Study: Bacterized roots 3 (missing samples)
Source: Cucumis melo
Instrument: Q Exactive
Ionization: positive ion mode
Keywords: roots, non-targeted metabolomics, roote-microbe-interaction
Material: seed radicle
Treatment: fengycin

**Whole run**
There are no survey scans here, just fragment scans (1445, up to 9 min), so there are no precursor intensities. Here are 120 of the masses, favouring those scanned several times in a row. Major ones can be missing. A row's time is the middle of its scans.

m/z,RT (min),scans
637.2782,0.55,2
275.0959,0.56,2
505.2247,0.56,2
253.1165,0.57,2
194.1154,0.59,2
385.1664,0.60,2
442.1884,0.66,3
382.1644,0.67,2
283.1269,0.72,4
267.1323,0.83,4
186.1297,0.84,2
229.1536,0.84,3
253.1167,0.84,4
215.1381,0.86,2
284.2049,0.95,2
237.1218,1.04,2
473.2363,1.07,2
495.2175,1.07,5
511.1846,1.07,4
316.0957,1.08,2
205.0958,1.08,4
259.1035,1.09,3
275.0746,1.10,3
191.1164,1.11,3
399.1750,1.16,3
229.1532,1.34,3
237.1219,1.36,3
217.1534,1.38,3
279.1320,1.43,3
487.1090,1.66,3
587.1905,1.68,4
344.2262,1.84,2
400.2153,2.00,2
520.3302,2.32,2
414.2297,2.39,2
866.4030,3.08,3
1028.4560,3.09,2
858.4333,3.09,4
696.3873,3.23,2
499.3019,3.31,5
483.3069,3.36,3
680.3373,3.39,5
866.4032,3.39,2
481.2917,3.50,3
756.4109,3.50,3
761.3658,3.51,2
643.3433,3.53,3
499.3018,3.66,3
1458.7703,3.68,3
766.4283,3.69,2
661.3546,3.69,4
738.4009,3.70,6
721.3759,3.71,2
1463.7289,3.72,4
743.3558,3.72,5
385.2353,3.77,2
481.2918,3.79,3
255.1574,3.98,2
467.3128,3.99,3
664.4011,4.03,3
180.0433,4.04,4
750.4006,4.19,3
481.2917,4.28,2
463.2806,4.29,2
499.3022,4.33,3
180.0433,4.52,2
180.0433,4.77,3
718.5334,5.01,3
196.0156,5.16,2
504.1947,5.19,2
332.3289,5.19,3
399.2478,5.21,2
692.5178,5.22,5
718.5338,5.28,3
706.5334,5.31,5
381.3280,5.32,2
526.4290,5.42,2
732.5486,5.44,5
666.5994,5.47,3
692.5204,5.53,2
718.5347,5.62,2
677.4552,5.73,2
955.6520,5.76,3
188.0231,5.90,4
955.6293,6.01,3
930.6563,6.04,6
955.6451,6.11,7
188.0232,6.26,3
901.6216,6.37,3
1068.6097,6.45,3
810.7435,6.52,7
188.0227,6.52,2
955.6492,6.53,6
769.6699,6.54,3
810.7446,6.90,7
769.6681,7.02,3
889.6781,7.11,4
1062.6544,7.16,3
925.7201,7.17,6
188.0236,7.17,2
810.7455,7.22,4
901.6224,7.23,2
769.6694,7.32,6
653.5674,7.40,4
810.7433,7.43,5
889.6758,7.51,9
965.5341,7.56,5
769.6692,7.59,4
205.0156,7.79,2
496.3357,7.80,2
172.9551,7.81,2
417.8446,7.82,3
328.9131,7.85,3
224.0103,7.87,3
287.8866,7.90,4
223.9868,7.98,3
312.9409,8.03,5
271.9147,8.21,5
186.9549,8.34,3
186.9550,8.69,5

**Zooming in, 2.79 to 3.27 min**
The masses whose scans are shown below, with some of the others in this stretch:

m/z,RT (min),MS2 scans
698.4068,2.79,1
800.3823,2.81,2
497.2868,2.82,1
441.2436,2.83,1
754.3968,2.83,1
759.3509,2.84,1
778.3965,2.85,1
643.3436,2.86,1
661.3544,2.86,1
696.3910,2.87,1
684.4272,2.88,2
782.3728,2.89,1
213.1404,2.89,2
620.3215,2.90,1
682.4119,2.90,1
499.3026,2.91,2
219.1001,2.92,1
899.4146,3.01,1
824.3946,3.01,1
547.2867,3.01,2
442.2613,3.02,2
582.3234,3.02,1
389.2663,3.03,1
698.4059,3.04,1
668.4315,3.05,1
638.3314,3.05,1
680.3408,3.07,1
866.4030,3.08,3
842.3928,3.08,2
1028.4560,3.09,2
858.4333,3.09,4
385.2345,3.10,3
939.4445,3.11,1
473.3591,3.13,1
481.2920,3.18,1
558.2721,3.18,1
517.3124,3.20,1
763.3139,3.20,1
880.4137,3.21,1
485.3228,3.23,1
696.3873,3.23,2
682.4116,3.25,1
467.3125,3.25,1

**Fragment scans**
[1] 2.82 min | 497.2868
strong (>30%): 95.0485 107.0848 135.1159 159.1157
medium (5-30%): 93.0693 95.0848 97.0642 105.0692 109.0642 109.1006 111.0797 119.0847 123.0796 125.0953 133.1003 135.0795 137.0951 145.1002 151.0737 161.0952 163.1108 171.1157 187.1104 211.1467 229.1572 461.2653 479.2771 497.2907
The ion is C30H41O6+. Confidence 1.00.
Assigned peaks: 497.2907 C30H41O6+ (precursor); 479.2771 C30H39O5+ (loss of H2O); 461.2653 C30H37O4+ (loss of 2 H2O); 229.1572 C16H21O+; 211.1467 C16H19+; 187.1104 C13H15O+; 171.1157 C13H15+; 163.1108 C11H15O+; 161.0952 C11H13O+; 159.1157 C12H15+; 151.0737 C9H11O2+; 145.1002 C11H13+; 137.0951 C9H13O+; 135.1159 C10H15+; 135.0795 C9H11O+; 133.1003 C10H13+; 125.0953 C8H13O+; 123.0796 C8H11O+; 119.0847 C9H11+; 111.0797 C7H11O+; 109.1006 C8H13+; 109.0642 C7H9O+; 107.0848 C8H11+; 105.0692 C8H9+; 97.0642 C6H9O+; 95.0848 C7H11+; 95.0485 C6H7O+; 93.0693 C7H9+

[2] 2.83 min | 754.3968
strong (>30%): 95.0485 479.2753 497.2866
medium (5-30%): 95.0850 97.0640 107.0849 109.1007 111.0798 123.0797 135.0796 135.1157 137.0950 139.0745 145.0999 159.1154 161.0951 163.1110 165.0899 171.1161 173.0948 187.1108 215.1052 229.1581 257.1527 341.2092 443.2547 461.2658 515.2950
Ion formula probably C38H60NO14+. Confidence 0.76.
Assigned peaks: 515.2950 C30H43O7+; 497.2866 C30H41O6+; 341.2092 C22H29O3+; 257.1527 C17H21O2+; 229.1581 C16H21O+; 215.1052 C14H15O2+; 187.1108 C13H15O+; 173.0948 C12H13O+; 171.1161 C13H15+; 165.0899 C10H13O2+; 163.1110 C11H15O+; 161.0951 C11H13O+; 159.1154 C12H15+; 145.0999 C11H13+; 139.0745 C8H11O2+; 137.0950 C9H13O+; 135.1157 C10H15+; 135.0796 C9H11O+; 123.0797 C8H11O+; 111.0798 C7H11O+; 109.1007 C8H13+; 107.0849 C8H11+; 97.0640 C6H9O+; 95.0850 C7H11+; 95.0485 C6H7O+

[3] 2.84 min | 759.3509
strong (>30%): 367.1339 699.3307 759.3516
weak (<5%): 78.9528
The ion is C38H56NaO14+. Confidence 0.97. Likely class: Steroids and steroid derivatives.
Structure candidates for C38H56O14 [M+Na]+, most likely first: CC(=O)OC(C)(C)C=CC(=O)C(C)(O)C1C(O)CC2(C)C3CC=C4C(CC(OC5OC(CO)C(O)C(O)C5O)C(=O)C4(C)C)C3(CO)C(=O)CC12C 23%; not listed 77%
Assigned peaks: 759.3516 C38H56NaO14+ (precursor); 699.3307 C36H52NaO12+ (loss of C2H4O2); 367.1339 C16H24NaO8+

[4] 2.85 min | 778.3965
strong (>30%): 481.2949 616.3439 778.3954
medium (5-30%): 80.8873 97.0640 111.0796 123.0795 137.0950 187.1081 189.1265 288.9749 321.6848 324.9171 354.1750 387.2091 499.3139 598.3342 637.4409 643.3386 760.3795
Ion formula probably C40H60NO14+. Confidence 0.58.
Assigned peaks: 778.3954 C40H60NO14+ (precursor); 616.3439 C34H50NO9+; 598.3342 C34H48NO8+; 387.2091 C30H27+; 354.1750 C14H28NO9+; 189.1265 C13H17O+; 137.0950 C9H13O+; 123.0795 C8H11O+; 111.0796 C7H11O+; 97.0640 C6H9O+

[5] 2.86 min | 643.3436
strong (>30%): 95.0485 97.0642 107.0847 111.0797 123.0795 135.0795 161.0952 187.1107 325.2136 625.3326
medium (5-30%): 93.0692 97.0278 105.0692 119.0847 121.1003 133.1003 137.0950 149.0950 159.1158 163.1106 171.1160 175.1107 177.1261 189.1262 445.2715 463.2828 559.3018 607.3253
The ion is C36H51O10+. Confidence 0.94. Likely class: Steroids and steroid derivatives.
Assigned peaks: 625.3326 C36H49O9+ (loss of H2O); 607.3253 C36H47O8+ (loss of 2 H2O); 559.3018 C35H43O6+; 463.2828 C30H39O4+; 445.2715 C30H37O3+; 325.2136 C22H29O2+; 189.1262 C13H17O+; 187.1107 C13H15O+; 177.1261 C12H17O+; 175.1107 C12H15O+; 171.1160 C13H15+; 163.1106 C11H15O+; 161.0952 C11H13O+; 159.1158 C12H15+; 149.0950 C10H13O+; 137.0950 C9H13O+; 135.0795 C9H11O+; 133.1003 C10H13+; 123.0795 C8H11O+; 121.1003 C9H13+; 119.0847 C9H11+; 111.0797 C7H11O+; 107.0847 C8H11+; 105.0692 C8H9+; 97.0642 C6H9O+; 97.0278 C5H5O2+; 95.0485 C6H7O+; 93.0692 C7H9+

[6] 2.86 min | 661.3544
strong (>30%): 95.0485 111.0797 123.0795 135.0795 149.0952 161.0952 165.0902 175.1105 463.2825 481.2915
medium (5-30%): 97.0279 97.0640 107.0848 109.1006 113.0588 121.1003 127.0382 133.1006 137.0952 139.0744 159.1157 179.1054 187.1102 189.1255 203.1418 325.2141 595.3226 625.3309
The ion is C36H53O11+. Confidence 0.99. Likely class: Steroids and steroid derivatives.
Assigned peaks: 625.3309 C36H49O9+ (loss of 2 H2O); 595.3226 C35H47O8+; 481.2915 C30H41O5+; 463.2825 C30H39O4+; 325.2141 C22H29O2+; 203.1418 C14H19O+; 189.1255 C13H17O+; 187.1102 C13H15O+; 179.1054 C11H15O2+; 175.1105 C12H15O+; 165.0902 C10H13O2+; 161.0952 C11H13O+; 159.1157 C12H15+; 149.0952 C10H13O+; 139.0744 C8H11O2+; 137.0952 C9H13O+; 135.0795 C9H11O+; 133.1006 C10H13+; 127.0382 C6H7O3+; 123.0795 C8H11O+; 121.1003 C9H13+; 113.0588 C6H9O2+; 111.0797 C7H11O+; 109.1006 C8H13+; 107.0848 C8H11+; 97.0640 C6H9O+; 97.0279 C5H5O2+; 95.0485 C6H7O+

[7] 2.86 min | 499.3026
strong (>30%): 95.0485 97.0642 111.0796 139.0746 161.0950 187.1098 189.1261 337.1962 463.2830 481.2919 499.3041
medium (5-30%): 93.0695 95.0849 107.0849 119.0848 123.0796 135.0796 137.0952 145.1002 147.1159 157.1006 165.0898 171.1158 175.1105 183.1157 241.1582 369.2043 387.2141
The ion is C30H43O6+. Confidence 1.00. Likely class: Steroids and steroid derivatives.
Assigned peaks: 499.3041 C30H43O6+ (precursor); 481.2919 C30H41O5+ (loss of H2O); 463.2830 C30H39O4+ (loss of 2 H2O); 387.2141 C23H31O5+; 369.2043 C23H29O4+; 189.1261 C13H17O+; 187.1098 C13H15O+; 183.1157 C14H15+; 175.1105 C12H15O+; 171.1158 C13H15+; 165.0898 C10H13O2+; 161.0950 C11H13O+; 157.1006 C12H13+; 147.1159 C11H15+; 145.1002 C11H13+; 139.0746 C8H11O2+; 137.0952 C9H13O+; 135.0796 C9H11O+; 123.0796 C8H11O+; 119.0848 C9H11+; 111.0796 C7H11O+; 107.0849 C8H11+; 97.0642 C6H9O+; 95.0849 C7H11+; 95.0485 C6H7O+; 93.0695 C7H9+

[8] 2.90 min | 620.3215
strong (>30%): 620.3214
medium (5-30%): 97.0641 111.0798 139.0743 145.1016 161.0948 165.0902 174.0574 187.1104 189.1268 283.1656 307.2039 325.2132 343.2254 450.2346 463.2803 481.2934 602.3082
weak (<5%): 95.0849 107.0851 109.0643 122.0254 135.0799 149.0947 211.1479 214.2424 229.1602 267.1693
Ion C33H50NO8S+, likely [M+H]+ of C33H49NO8S; structure open. Confidence 0.70.
Assigned peaks: 620.3214 C33H50NO8S+ (precursor); 602.3082 C33H48NO7S+ (loss of H2O); 463.2803 C30H39O4+; 343.2254 C22H31O3+; 325.2132 C22H29O2+; 307.2039 C22H27O+; 229.1602 C13H25OS+; 189.1268 C13H17O+; 187.1104 C13H15O+; 174.0574 C7H12NO2S+; 165.0902 C10H13O2+; 161.0948 C11H13O+; 149.0947 C10H13O+; 139.0743 C8H11O2+; 135.0799 C9H11O+; 122.0254 C3H8NO2S+; 111.0798 C7H11O+; 109.0643 C7H9O+; 107.0851 C8H11+; 97.0641 C6H9O+; 95.0849 C7H11+

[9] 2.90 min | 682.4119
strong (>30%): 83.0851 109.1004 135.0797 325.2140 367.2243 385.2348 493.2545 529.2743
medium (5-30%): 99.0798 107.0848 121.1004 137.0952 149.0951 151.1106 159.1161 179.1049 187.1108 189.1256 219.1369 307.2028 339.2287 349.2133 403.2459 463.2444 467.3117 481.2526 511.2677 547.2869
Ion C36H60NO11+, likely [M+NH4]+ of C36H56O11; structure open. Confidence 0.96. Likely class: Steroids and steroid derivatives.
Assigned peaks: 403.2459 C24H35O5+; 385.2348 C24H33O4+; 367.2243 C24H31O3+; 349.2133 C24H29O2+; 339.2287 C23H31O2+; 325.2140 C22H29O2+; 307.2028 C22H27O+; 219.1369 C14H19O2+; 189.1256 C13H17O+; 187.1108 C13H15O+; 179.1049 C11H15O2+; 159.1161 C12H15+; 151.1106 C10H15O+; 149.0951 C10H13O+; 137.0952 C9H13O+; 135.0797 C9H11O+; 121.1004 C9H13+; 109.1004 C8H13+; 107.0848 C8H11+; 99.0798 C6H11O+; 83.0851 C6H11+

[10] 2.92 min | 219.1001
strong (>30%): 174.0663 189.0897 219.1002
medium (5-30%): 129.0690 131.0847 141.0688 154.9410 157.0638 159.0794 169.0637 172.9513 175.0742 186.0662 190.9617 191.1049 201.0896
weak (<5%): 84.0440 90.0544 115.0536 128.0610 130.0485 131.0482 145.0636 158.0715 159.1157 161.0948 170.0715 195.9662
The ion is C13H15O3+. Confidence 1.00.
Assigned peaks: 219.1002 C13H15O3+ (precursor); 201.0896 C13H13O2+ (loss of H2O); 191.1049 C12H15O2+ (loss of CO); 189.0897 C12H13O2+ (loss of CH2O); 175.0742 C11H11O2+ (loss of C2H4O); 174.0663 C11H10O2+•; 169.0637 C12H9O+; 159.0794 C11H11O+ (loss of C2H4O2); 157.0638 C11H9O+ (loss of C2H6O2); 141.0688 C11H9+ (loss of C2H6O3); 131.0847 C10H11+ (loss of C3H4O3); 129.0690 C10H9+ (loss of C3H6O3)

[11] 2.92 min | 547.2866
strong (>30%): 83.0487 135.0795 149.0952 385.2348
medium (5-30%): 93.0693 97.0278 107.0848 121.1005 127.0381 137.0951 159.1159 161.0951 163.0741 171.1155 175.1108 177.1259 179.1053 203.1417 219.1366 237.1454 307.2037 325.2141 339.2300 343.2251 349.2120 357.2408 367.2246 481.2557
The ion is C30H43O9+. Confidence 0.97. Likely class: Steroids and steroid derivatives.
Assigned peaks: 481.2557 C29H37O6+; 385.2348 C24H33O4+; 367.2246 C24H31O3+; 357.2408 C23H33O3+; 343.2251 C22H31O3+; 339.2300 C23H31O2+; 325.2141 C22H29O2+; 307.2037 C22H27O+; 219.1366 C14H19O2+; 203.1417 C14H19O+; 179.1053 C11H15O2+; 177.1259 C12H17O+; 175.1108 C12H15O+; 171.1155 C13H15+; 163.0741 C10H11O2+; 161.0951 C11H13O+; 159.1159 C12H15+; 149.0952 C10H13O+; 137.0951 C9H13O+; 135.0795 C9H11O+; 127.0381 C6H7O3+; 121.1005 C9H13+; 107.0848 C8H11+; 97.0278 C5H5O2+; 93.0693 C7H9+; 83.0487 C5H7O+

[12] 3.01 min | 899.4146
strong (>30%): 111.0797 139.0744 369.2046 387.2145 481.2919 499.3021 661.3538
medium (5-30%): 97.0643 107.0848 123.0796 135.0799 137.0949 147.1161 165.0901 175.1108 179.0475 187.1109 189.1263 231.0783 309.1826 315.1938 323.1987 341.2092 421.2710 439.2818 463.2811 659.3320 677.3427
Low-mass fragments fit 147.1161 C11H15+, 135.0799 C9H11O+, 123.0796 C8H11O+, 111.0797 C7H11O+, 107.0848 C8H11+, 97.0643 C6H9O+.

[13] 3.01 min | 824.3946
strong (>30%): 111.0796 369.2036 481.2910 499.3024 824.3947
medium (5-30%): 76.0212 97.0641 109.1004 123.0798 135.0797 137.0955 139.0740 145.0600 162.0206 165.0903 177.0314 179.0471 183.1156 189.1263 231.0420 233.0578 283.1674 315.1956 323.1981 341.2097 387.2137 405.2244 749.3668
Ion formula probably C40H62N3O13S+. Confidence 0.52.
Assigned peaks: 824.3947 C40H62N3O13S+ (precursor); 749.3668 C37H55N3O13+•; 405.2244 C23H33O6+; 189.1263 C13H17O+; 183.1156 C14H15+; 165.0903 C10H13O2+; 162.0206 C5H8NO3S+; 145.0600 C5H9N2O3+; 139.0740 C8H11O2+; 137.0955 C9H13O+; 135.0797 C9H11O+; 123.0798 C8H11O+; 111.0796 C7H11O+; 109.1004 C8H13+; 97.0641 C6H9O+; 76.0212 C2H6NS+

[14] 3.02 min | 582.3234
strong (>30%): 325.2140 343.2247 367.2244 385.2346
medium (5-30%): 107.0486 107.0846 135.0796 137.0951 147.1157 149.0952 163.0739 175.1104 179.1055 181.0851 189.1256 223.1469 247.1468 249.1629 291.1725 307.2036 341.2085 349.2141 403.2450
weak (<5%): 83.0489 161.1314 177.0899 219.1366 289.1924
[M+NH4]+ of C30H44O10; a weak lead is CC(=O)C1C(O)CC2(C)C3CC=C4C(CC(OC5OC(CO)C(O)C(O)C5O)C(=O)C4(C)C)C3(C)C(=O)CC12C or something close to it. Confidence 0.51.
Structure candidates for C30H44O10 [M+NH4]+, most likely first: CC(=O)C1C(O)CC2(C)C3CC=C4C(CC(OC5OC(CO)C(O)C(O)C5O)C(=O)C4(C)C)C3(C)C(=O)CC12C 39%; not listed 61%
Assigned peaks: 403.2450 C24H35O5+; 385.2346 C24H33O4+; 343.2247 C22H31O3+; 341.2085 C22H29O3+; 325.2140 C22H29O2+; 307.2036 C22H27O+; 291.1725 C21H23O+; 289.1924 C22H25+; 249.1629 C19H21+; 247.1468 C19H19+; 223.1469 C17H19+; 219.1366 C14H19O2+; 189.1256 C13H17O+; 181.0851 C10H13O3+; 179.1055 C11H15O2+; 177.0899 C11H13O2+; 175.1104 C12H15O+; 163.0739 C10H11O2+; 161.1314 C12H17+; 149.0952 C10H13O+; 147.1157 C11H15+; 137.0951 C9H13O+; 135.0796 C9H11O+; 107.0846 C8H11+; 107.0486 C7H7O+; 83.0489 C5H7O+

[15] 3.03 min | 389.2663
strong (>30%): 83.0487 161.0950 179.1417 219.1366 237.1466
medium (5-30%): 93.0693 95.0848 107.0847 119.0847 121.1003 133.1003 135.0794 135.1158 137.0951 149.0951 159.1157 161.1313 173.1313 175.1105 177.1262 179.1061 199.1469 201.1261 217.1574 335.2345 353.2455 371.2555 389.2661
The ion is C24H37O4+. Confidence 0.99.
Assigned peaks: 389.2661 C24H37O4+ (precursor); 371.2555 C24H35O3+ (loss of H2O); 353.2455 C24H33O2+ (loss of 2 H2O); 335.2345 C24H31O+ (loss of 3 H2O); 237.1466 C14H21O3+; 219.1366 C14H19O2+; 217.1574 C15H21O+; 201.1261 C14H17O+; 199.1469 C15H19+; 179.1417 C12H19O+; 179.1061 C11H15O2+; 177.1262 C12H17O+; 175.1105 C12H15O+; 173.1313 C13H17+; 161.1313 C12H17+; 161.0950 C11H13O+; 159.1157 C12H15+; 149.0951 C10H13O+; 137.0951 C9H13O+; 135.1158 C10H15+; 135.0794 C9H11O+; 133.1003 C10H13+; 121.1003 C9H13+; 119.0847 C9H11+; 107.0847 C8H11+; 95.0848 C7H11+; 93.0693 C7H9+; 83.0487 C5H7O+

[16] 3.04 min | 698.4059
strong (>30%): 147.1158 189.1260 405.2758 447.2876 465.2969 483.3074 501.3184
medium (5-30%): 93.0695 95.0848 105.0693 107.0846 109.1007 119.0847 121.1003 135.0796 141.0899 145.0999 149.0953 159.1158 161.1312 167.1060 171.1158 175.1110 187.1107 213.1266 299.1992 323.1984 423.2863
The ion is C36H60NO12+. Confidence 0.99.
Assigned peaks: 501.3184 C30H45O6+; 323.1984 C22H27O2+; 299.1992 C20H27O2+; 213.1266 C15H17O+; 189.1260 C13H17O+; 187.1107 C13H15O+; 175.1110 C12H15O+; 171.1158 C13H15+; 167.1060 C10H15O2+; 161.1312 C12H17+; 159.1158 C12H15+; 149.0953 C10H13O+; 147.1158 C11H15+; 145.0999 C11H13+; 141.0899 C8H13O2+; 135.0796 C9H11O+; 121.1003 C9H13+; 119.0847 C9H11+; 109.1007 C8H13+; 107.0846 C8H11+; 105.0693 C8H9+; 95.0848 C7H11+; 93.0695 C7H9+

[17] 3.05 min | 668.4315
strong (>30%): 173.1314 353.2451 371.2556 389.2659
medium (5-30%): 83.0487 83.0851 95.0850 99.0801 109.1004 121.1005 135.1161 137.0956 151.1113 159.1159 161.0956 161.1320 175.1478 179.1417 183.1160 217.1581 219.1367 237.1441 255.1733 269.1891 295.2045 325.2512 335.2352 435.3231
Ion C36H62NO10+, likely [M+NH4]+ of C36H58O10; structure open. Confidence 0.90.
Assigned peaks: 389.2659 C24H37O4+; 371.2556 C24H35O3+; 353.2451 C24H33O2+; 335.2352 C24H31O+; 325.2512 C23H33O+; 295.2045 C21H27O+; 269.1891 C19H25O+; 255.1733 C18H23O+; 219.1367 C14H19O2+; 217.1581 C15H21O+; 183.1160 C14H15+; 179.1417 C12H19O+; 175.1478 C13H19+; 173.1314 C13H17+; 161.1320 C12H17+; 161.0956 C11H13O+; 159.1159 C12H15+; 151.1113 C10H15O+; 137.0956 C9H13O+; 135.1161 C10H15+; 121.1005 C9H13+; 109.1004 C8H13+; 99.0801 C6H11O+; 95.0850 C7H11+; 83.0851 C6H11+; 83.0487 C5H7O+

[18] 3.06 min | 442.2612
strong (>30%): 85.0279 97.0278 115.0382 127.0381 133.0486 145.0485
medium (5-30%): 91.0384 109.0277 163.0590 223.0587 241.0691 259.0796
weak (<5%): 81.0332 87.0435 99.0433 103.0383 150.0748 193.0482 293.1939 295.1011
Level 2: 2-octoxy-6-[[(2S,3R,4S,5R)-3,4,5-trihydroxyoxan-2-yl]oxymethyl]oxane-3,4,5-triol | C19H36O10 | [M+NH4]+ | CCCCCCCCOC1OC(COC2OCC(O)C(O)C2O)C(O)C(O)C1O No standard was run, so an isomer is possible. (Fatty Acyls).
Assigned peaks: 293.1939 C14H29O6+; 241.0691 C11H13O6+; 223.0587 C11H11O5+; 193.0482 C10H9O4+; 163.0590 C6H11O5+; 150.0748 C5H12NO4+; 145.0485 C6H9O4+; 133.0486 C5H9O4+; 127.0381 C6H7O3+; 115.0382 C5H7O3+; 109.0277 C6H5O2+; 103.0383 C4H7O3+; 99.0433 C5H7O2+; 97.0278 C5H5O2+; 91.0384 C3H7O3+; 87.0435 C4H7O2+; 85.0279 C4H5O2+

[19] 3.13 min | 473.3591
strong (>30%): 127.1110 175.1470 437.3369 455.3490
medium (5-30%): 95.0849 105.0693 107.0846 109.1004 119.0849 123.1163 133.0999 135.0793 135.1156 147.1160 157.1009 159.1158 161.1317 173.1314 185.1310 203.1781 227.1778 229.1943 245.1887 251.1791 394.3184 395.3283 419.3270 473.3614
The ion is C30H49O4+. Confidence 1.00.
Assigned peaks: 473.3614 C30H49O4+ (precursor); 455.3490 C30H47O3+ (loss of H2O); 437.3369 C30H45O2+ (loss of 2 H2O); 419.3270 C30H43O+ (loss of 3 H2O); 395.3283 C28H43O+ (loss of C2H6O3); 245.1887 C17H25O+; 229.1943 C17H25+; 227.1778 C17H23+; 203.1781 C15H23+; 185.1310 C14H17+; 175.1470 C13H19+; 173.1314 C13H17+; 161.1317 C12H17+; 159.1158 C12H15+; 157.1009 C12H13+; 147.1160 C11H15+; 135.1156 C10H15+; 135.0793 C9H11O+; 133.0999 C10H13+; 127.1110 C8H15O+; 123.1163 C9H15+; 119.0849 C9H11+; 109.1004 C8H13+; 107.0846 C8H11+; 105.0693 C8H9+; 95.0849 C7H11+

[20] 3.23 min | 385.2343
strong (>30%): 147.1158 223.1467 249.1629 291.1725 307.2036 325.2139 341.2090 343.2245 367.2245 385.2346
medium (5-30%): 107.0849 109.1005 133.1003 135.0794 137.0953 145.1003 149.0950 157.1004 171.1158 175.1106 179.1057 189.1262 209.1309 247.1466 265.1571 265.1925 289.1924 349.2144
The ion is C24H33O4+. Confidence 1.00. Likely class: Steroids and steroid derivatives. Possibly formed in the source.
Assigned peaks: 385.2346 C24H33O4+ (precursor); 367.2245 C24H31O3+ (loss of H2O); 349.2144 C24H29O2+ (loss of 2 H2O); 343.2245 C22H31O3+ (loss of C2H2O); 341.2090 C22H29O3+ (loss of C2H4O); 325.2139 C22H29O2+ (loss of C2H4O2); 307.2036 C22H27O+ (loss of C2H6O3); 291.1725 C21H23O+; 289.1924 C22H25+; 265.1925 C20H25+; 265.1571 C19H21O+; 249.1629 C19H21+; 223.1467 C17H19+; 209.1309 C16H17+; 189.1262 C13H17O+; 179.1057 C11H15O2+; 175.1106 C12H15O+; 171.1158 C13H15+; 157.1004 C12H13+; 149.0950 C10H13O+; 147.1158 C11H15+; 145.1003 C11H13+; 137.0953 C9H13O+; 135.0794 C9H11O+; 133.1003 C10H13+; 109.1005 C8H13+; 107.0849 C8H11+

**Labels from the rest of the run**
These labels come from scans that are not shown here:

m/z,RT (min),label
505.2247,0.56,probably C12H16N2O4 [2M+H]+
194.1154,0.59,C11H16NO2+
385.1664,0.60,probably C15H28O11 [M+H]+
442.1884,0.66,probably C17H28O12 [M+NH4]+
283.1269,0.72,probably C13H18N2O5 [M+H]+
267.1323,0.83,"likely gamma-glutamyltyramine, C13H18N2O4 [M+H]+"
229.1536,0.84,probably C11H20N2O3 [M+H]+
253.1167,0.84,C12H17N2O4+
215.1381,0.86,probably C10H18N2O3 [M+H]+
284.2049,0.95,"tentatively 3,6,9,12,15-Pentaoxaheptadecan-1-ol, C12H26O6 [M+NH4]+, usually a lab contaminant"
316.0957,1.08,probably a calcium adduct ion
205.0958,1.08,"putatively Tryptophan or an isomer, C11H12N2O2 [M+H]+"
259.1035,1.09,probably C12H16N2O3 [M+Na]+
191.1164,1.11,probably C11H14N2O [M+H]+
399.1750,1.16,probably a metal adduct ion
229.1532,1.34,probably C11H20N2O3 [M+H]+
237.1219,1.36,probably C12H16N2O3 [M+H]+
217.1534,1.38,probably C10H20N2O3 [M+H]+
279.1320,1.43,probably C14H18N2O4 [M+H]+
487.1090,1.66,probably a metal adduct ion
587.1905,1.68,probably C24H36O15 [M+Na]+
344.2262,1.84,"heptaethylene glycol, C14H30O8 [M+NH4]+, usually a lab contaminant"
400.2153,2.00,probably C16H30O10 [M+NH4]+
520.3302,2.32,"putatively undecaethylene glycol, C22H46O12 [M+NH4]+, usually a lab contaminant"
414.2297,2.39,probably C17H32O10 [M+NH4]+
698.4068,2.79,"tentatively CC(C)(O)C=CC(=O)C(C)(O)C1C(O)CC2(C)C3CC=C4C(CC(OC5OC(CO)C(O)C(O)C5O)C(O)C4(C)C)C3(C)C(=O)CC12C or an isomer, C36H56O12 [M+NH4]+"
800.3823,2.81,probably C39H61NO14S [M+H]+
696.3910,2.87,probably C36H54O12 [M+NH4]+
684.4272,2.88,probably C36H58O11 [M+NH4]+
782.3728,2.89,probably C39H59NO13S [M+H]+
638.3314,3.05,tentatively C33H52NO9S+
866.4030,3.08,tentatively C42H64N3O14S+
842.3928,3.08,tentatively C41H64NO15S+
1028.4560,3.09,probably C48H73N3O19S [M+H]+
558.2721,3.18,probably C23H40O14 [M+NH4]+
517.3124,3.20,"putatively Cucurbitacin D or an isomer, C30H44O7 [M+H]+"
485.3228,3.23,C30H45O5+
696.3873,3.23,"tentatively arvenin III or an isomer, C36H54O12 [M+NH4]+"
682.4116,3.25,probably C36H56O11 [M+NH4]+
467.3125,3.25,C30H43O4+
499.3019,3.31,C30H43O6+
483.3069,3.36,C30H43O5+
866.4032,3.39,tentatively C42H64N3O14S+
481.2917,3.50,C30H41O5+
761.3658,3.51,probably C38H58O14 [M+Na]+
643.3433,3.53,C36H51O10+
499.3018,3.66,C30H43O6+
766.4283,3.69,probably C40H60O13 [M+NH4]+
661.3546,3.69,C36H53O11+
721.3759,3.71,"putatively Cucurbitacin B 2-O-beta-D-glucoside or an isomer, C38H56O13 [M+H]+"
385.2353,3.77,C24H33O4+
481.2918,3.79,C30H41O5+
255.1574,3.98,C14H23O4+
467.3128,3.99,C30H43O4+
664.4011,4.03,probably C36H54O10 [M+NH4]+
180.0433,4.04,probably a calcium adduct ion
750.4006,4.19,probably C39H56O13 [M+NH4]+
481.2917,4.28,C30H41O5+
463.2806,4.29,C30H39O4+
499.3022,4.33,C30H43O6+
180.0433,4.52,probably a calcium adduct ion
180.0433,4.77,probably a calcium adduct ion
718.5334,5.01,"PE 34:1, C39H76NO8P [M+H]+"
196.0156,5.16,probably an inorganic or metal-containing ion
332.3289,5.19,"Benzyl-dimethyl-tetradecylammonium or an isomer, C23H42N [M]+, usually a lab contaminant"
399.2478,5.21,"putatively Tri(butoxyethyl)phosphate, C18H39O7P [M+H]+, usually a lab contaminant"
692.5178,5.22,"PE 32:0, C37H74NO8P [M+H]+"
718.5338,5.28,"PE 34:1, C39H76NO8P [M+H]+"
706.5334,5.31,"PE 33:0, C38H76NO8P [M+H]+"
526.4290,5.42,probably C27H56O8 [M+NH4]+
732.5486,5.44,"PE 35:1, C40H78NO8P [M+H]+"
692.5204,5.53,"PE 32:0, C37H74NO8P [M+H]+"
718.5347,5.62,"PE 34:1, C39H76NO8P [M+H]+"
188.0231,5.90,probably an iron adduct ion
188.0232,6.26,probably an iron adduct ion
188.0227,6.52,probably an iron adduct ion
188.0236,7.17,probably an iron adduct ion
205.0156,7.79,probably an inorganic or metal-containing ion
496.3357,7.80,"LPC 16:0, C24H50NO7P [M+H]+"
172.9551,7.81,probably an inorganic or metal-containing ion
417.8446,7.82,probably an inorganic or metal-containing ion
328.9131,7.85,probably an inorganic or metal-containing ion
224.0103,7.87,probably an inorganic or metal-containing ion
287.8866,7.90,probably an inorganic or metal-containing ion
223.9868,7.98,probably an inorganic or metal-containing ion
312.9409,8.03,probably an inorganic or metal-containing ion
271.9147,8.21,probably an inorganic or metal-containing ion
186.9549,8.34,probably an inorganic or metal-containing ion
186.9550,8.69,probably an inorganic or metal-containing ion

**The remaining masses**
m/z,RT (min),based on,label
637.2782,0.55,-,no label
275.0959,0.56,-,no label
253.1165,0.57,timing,probably [M+H]+ of the molecule that gives 505.2247 (C12H16N2O4)
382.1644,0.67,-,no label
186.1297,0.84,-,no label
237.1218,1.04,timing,probably [M+H]+ of the molecule that gives 259.1035 (C12H16N2O3)
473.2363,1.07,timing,probably [2M+H]+ of the molecule that gives 259.1035 (C12H16N2O3)
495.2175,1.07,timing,probably [2M+Na]+ of the molecule that gives 259.1035 (C12H16N2O3)
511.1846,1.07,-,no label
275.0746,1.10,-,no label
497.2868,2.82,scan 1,C30H41O6+
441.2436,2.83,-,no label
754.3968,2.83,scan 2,tentatively C38H60NO14+
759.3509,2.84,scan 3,C38H56NaO14+
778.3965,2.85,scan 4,tentatively C40H60NO14+
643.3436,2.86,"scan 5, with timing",probably [M+H-2H2O]+ of the molecule that gives 696.3910 (C36H54O12)
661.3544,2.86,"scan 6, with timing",probably [M+H-H2O]+ of the molecule that gives 696.3910 (C36H54O12)
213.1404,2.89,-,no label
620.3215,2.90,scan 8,probably C33H49NO8S [M+H]+
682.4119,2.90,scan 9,probably C36H56O11 [M+NH4]+
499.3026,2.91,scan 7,C30H43O6+
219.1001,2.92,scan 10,C13H15O3+
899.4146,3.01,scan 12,no label
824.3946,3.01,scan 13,tentatively C40H62N3O13S+
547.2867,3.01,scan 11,C30H43O9+
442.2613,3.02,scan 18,"putatively 2-octoxy-6-[[(2S,3R,4S,5R)-3,4,5-trihydroxyoxan-2-yl]oxymethyl]oxane-3,4,5-triol or an isomer, C19H36O10 [M+NH4]+"
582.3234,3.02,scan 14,"tentatively CC(=O)C1C(O)CC2(C)C3CC=C4C(CC(OC5OC(CO)C(O)C(O)C5O)C(=O)C4(C)C)C3(C)C(=O)CC12C or an isomer, C30H44O10 [M+NH4]+"
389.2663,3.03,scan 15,C24H37O4+
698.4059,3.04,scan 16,C36H60NO12+
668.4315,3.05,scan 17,probably C36H58O10 [M+NH4]+
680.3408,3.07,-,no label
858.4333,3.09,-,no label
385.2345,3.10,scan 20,C24H33O4+
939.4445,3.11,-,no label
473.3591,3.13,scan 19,C30H49O4+
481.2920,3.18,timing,probably [M+H-2H2O]+ of the molecule that gives 517.3124 (putatively Cucurbitacin D or an isomer)
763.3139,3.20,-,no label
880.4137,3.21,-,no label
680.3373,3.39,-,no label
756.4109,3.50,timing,probably [M+NH4]+ of the molecule that gives 761.3658 (C38H58O14)
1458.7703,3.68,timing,probably [2M+NH4]+ of the molecule that gives 721.3759 (putatively Cucurbitacin B 2-O-beta-D-glucoside or an isomer)
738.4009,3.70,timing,probably [M+NH4]+ of the molecule that gives 721.3759 (putatively Cucurbitacin B 2-O-beta-D-glucoside or an isomer)
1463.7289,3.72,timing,probably [2M+Na]+ of the molecule that gives 721.3759 (putatively Cucurbitacin B 2-O-beta-D-glucoside or an isomer)
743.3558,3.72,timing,probably [M+Na]+ of the molecule that gives 721.3759 (putatively Cucurbitacin B 2-O-beta-D-glucoside or an isomer)
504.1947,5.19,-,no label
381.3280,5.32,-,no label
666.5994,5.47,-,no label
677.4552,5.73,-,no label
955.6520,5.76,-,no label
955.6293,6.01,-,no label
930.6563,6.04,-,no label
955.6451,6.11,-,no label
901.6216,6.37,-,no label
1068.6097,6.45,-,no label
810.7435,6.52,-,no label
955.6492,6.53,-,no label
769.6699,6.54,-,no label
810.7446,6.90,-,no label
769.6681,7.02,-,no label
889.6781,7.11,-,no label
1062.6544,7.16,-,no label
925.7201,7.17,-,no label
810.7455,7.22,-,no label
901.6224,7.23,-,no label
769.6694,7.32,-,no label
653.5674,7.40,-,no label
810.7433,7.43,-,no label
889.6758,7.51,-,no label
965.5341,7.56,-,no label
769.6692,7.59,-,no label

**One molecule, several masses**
- At 0.56 min, 2 masses probably come from one molecule, C12H16N2O4: 505.2247 [2M+H]+ and 253.1165 [M+H]+.
- At 1.09 min, 4 masses probably come from one molecule, C12H16N2O3: 259.1035 [M+Na]+, 237.1218 [M+H]+, 473.2363 [2M+H]+ and 495.2175 [2M+Na]+.
- At 2.87 min, 3 masses probably come from one molecule, C36H54O12: 696.3910 [M+NH4]+, 661.3544 [M+H-H2O]+ and 643.3436 [M+H-2H2O]+.
- At 3.20 min, 2 masses probably come from one molecule, putatively Cucurbitacin D or an isomer (C30H44O7): 517.3124 [M+H]+ and 481.2920 [M+H-2H2O]+.
- At 3.51 min, 2 masses probably come from one molecule, C38H58O14: 761.3658 [M+Na]+ and 756.4109 [M+NH4]+.
- At 3.71 min, 5 masses probably come from one molecule, putatively Cucurbitacin B 2-O-beta-D-glucoside or an isomer (C38H56O13): 721.3759 [M+H]+, 743.3558 [M+Na]+, 738.4009 [M+NH4]+, 1463.7289 [2M+Na]+ and 1458.7703 [2M+NH4]+.